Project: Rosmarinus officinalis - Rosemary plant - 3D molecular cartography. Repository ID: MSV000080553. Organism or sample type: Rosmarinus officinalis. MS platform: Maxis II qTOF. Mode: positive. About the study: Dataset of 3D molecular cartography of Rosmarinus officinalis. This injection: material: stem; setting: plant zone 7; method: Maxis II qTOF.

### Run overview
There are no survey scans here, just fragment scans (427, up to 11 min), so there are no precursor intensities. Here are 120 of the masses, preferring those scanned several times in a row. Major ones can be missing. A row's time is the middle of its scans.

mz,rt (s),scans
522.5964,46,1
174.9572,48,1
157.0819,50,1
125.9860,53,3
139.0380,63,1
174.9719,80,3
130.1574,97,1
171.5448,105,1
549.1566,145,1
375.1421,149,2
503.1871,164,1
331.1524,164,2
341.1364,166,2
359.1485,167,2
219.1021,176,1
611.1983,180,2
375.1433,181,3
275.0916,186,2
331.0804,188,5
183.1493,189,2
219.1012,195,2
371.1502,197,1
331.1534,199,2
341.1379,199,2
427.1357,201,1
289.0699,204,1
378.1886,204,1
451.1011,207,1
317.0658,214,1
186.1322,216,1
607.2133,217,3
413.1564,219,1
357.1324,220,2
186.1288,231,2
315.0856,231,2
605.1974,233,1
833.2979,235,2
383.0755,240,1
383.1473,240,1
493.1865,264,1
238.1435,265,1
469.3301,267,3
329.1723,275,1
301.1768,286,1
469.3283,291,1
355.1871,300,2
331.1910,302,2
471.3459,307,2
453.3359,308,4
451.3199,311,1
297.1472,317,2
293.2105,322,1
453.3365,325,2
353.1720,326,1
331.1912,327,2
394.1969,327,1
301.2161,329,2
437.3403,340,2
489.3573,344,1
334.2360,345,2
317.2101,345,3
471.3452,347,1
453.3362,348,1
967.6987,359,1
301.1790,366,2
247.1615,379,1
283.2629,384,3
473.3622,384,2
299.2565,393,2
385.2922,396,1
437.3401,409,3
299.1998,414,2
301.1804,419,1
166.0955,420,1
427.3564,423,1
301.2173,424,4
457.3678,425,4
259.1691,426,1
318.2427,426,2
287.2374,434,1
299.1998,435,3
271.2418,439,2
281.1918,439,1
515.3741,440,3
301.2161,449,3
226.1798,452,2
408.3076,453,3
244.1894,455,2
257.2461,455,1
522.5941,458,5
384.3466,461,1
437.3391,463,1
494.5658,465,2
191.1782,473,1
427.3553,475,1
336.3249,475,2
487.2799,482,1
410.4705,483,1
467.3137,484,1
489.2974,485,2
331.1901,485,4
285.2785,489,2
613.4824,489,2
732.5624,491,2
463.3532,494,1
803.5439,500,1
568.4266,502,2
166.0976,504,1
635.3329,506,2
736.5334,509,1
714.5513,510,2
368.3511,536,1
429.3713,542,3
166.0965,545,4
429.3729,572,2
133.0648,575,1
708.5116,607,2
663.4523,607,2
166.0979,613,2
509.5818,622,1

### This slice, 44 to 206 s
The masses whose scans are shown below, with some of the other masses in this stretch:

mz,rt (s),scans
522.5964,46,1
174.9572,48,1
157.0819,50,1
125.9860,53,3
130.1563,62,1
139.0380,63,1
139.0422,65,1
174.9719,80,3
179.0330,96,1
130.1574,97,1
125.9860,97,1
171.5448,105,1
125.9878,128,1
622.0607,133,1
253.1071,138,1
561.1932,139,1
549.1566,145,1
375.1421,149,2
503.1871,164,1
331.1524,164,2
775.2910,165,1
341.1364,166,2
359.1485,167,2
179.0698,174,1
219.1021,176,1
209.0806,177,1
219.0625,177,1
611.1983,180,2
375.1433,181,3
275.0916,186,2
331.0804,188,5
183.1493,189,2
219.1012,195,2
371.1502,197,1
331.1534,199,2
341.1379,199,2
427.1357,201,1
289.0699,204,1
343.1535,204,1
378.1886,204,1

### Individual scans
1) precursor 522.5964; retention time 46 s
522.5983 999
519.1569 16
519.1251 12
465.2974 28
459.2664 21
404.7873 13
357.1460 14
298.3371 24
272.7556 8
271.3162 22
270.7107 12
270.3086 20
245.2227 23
Tentative composition C36H76N+.

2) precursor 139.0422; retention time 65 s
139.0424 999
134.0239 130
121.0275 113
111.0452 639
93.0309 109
Tentative composition C4H11O3S+.

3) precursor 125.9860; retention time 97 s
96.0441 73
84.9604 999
Reads as calcium adduct ion (CaC3H4NO2+). This scan alone may not settle the call. Estimated probability 0.63.

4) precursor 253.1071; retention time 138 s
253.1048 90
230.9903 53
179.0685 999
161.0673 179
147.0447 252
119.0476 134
The ion is C13H17O5+. This scan alone may not settle the call.

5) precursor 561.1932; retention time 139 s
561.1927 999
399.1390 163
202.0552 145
Tentative composition C26H34NaO12+. This scan alone may not settle the call. Estimated probability 0.69.
Assigned peaks:
m/z 561.1927 precursor
m/z 399.1390 C20H24NaO7+ (loss of C6H10O5)
Possible structures for C26H34O12 [M+Na]+ (probability):
Diosbulbinoside F, COC(=O)C1CC(O)CC2C1=C(OC1OC(CO)C(O)C(O)C1O)CC1C(=O)OC(c3ccoc3)CC12C (0.11)
something else (0.89)

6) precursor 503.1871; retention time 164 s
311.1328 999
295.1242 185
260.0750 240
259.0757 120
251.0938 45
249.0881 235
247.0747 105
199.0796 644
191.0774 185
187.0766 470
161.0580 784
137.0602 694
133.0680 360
The ion is C26H31O10+. This scan alone may not settle the call. Estimated probability 0.94.
Assigned peaks:
m/z 311.1328 C12H23O9+ (loss of C14H8O)
m/z 259.0757 C18H11O2+
m/z 247.0747 C17H11O2+
m/z 187.0766 C12H11O2+
m/z 137.0602 C8H9O2+

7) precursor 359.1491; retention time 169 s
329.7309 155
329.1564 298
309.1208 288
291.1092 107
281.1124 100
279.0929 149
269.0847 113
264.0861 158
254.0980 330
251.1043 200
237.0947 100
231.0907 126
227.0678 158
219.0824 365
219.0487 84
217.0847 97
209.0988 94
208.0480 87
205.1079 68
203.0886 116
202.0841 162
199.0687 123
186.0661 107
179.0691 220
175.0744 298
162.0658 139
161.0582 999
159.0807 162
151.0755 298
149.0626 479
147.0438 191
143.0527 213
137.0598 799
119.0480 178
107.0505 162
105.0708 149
Ion C20H23O6+, likely [M+H]+ of C20H22O6; structure open.

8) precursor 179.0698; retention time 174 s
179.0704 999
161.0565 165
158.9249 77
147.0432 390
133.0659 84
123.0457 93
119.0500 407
Likely Coniferyl aldehyde, COc1cc(C=CC=O)ccc1O or a close isomer (C10H10O3, [M+H]+). Estimated probability 0.75. Class: Phenols.
Assigned peaks:
m/z 179.0704 precursor
m/z 147.0432 C9H7O2+ (loss of CH4O)
m/z 133.0659 C9H9O+ (loss of CH2O2)
m/z 119.0500 C8H7O+ (loss of C2H4O2)
Possible structures for C10H10O3 [M+H]+ (probability):
Coniferyl aldehyde, COc1cc(C=CC=O)ccc1O (0.47)
3-(3-hydroxy-4-methoxyphenyl)prop-2-enal, COc1ccc(C=CC=O)cc1O (0.07)
3-(2-hydroxy-3-methoxyphenyl)prop-2-enal, COc1cccc(C=CC=O)c1O (0.04)
something else (0.42)

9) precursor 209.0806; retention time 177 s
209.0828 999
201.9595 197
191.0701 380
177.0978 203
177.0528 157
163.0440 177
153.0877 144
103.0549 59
Precursor loses H2O to 191.0701. Low-mass fragments fit 103.0549 C8H7+.

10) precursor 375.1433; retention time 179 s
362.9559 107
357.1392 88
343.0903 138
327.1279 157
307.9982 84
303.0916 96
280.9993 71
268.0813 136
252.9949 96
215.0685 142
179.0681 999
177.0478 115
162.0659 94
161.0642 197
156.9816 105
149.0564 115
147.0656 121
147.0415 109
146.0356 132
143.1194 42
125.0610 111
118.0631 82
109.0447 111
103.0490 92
Tentative composition C20H23O7+. This scan alone may not settle the call. Some main peaks are unassigned, so the spectrum may be mixed.

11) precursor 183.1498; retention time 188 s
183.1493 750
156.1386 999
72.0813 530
Ion C10H19N2O+, likely [M+H]+ of C10H18N2O; structure open. Estimated probability 0.99.
Assigned peaks:
m/z 183.1493 precursor
m/z 156.1386 C9H18NO+ (loss of HCN)
m/z 72.0813 C4H10N+ (loss of C6H9NO)

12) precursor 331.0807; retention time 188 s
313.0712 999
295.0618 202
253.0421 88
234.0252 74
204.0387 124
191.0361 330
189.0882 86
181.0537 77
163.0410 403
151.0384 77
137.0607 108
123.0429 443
The ion is C17H15O7+. Estimated probability 0.95.
Assigned peaks:
m/z 313.0712 C17H13O6+ (loss of H2O)
m/z 295.0618 C17H11O5+ (loss of 2 H2O)
m/z 151.0384 C8H7O3+ (loss of C9H8O4)
m/z 137.0607 C8H9O2+ (loss of C9H6O5)
m/z 123.0429 C7H7O2+

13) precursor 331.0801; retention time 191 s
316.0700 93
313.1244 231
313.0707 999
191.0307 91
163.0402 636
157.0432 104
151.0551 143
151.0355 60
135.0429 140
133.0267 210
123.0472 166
The ion is C17H15O7+. Estimated probability 0.95.
Assigned peaks:
m/z 313.0707 C17H13O6+ (loss of H2O)
m/z 163.0402 C9H7O3+ (loss of C8H8O4)
m/z 151.0551 C12H7+ (loss of C5H8O7)
m/z 135.0429 C8H7O2+ (loss of C9H8O5)

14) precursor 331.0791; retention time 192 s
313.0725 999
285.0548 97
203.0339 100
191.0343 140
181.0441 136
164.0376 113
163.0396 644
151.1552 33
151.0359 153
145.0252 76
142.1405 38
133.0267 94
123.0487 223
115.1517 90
The ion is C17H15O7+. This scan alone may not settle the call. Estimated probability 0.93.
Assigned peaks:
m/z 313.0725 C17H13O6+ (loss of H2O)
m/z 203.0339 C11H7O4+ (loss of C6H8O3)
m/z 191.0343 C10H7O4+ (loss of C7H8O3)
m/z 163.0396 C9H7O3+ (loss of C8H8O4)

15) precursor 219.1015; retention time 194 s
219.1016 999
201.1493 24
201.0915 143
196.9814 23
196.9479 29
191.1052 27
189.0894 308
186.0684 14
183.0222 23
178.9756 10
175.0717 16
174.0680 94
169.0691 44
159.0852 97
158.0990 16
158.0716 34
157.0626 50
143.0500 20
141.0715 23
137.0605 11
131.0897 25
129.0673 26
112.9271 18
The ion is C13H15O3+. This scan alone may not settle the call.

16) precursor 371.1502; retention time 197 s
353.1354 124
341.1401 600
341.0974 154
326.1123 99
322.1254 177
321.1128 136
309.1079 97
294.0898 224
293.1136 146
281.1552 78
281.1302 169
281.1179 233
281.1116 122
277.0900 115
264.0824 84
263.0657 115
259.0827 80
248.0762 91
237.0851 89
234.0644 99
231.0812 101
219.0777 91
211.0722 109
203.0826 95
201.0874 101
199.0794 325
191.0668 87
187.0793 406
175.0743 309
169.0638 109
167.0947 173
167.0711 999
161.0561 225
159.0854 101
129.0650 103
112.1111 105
Tentative composition C21H23O6+. This scan alone may not settle the call. Some main peaks are unassigned, so the spectrum may be mixed.

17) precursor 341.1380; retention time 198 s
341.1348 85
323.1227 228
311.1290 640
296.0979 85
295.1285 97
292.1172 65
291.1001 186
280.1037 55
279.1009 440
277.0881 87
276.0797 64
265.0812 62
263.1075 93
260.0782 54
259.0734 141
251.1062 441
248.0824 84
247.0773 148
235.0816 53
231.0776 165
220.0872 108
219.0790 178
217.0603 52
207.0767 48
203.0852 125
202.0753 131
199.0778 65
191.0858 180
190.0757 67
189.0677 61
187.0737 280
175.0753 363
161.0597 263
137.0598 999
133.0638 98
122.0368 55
The ion is C20H21O5+. Estimated probability 1.00.
Assigned peaks:
m/z 341.1348 precursor
m/z 311.1290 C19H19O4+ (loss of CH2O)
m/z 291.1001 C19H15O3+
m/z 279.1009 C18H15O3+ (loss of C2H6O2)
m/z 277.0881 C18H13O3+
m/z 263.1075 C18H15O2+ (loss of C2H6O3)
m/z 259.0734 C18H11O2+
m/z 251.1062 C17H15O2+ (loss of C3H6O3)
m/z 247.0773 C17H11O2+
m/z 220.0872 C16H12O+•
m/z 219.0790 C16H11O+ (loss of C4H10O4)
m/z 203.0852 C16H11+ (loss of C4H10O5)
m/z 191.0858 C15H11+ (loss of C5H10O5)
m/z 175.0753 C11H11O2+ (loss of C9H10O3)
m/z 161.0597 C10H9O2+ (loss of C10H12O3)
m/z 137.0598 C8H9O2+
m/z 133.0638 C9H9O+

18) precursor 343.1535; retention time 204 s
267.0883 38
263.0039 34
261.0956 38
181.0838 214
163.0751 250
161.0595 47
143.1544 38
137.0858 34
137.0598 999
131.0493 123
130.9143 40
The ion is C20H23O5+. Estimated probability 1.00.
Assigned peaks:
m/z 163.0751 C10H11O2+ (loss of C10H12O3)
m/z 161.0595 C10H9O2+ (loss of C10H14O3)
m/z 137.0598 C8H9O2+
m/z 131.0493 C9H7O+

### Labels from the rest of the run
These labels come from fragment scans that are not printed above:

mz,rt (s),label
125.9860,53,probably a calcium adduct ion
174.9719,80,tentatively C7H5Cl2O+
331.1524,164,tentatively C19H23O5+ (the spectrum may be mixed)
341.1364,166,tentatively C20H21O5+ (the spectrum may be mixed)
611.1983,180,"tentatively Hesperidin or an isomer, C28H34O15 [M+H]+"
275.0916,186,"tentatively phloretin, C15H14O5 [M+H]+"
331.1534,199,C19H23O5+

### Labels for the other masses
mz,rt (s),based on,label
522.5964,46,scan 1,tentatively C36H76N+
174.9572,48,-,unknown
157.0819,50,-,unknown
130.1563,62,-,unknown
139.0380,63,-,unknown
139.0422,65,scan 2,tentatively C4H11O3S+
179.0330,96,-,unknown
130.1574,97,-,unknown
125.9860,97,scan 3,probably a calcium adduct ion
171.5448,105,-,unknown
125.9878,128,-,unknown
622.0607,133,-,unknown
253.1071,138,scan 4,probably C13H17O5+
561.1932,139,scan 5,tentatively C26H34NaO12+
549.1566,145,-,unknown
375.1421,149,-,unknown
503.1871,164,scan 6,probably C26H31O10+
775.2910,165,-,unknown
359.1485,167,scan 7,probably C20H22O6 [M+H]+
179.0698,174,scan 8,"likely Coniferyl aldehyde or an isomer, C10H10O3 [M+H]+"
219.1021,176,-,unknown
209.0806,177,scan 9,unknown
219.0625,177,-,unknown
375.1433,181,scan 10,tentatively C20H23O7+ (the spectrum may be mixed)
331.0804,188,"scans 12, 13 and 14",C17H15O7+
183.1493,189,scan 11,probably C10H18N2O [M+H]+
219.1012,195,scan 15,probably C13H15O3+
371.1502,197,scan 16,tentatively C21H23O6+ (the spectrum may be mixed)
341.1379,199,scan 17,C20H21O5+
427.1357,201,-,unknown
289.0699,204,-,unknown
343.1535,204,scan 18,C20H23O5+
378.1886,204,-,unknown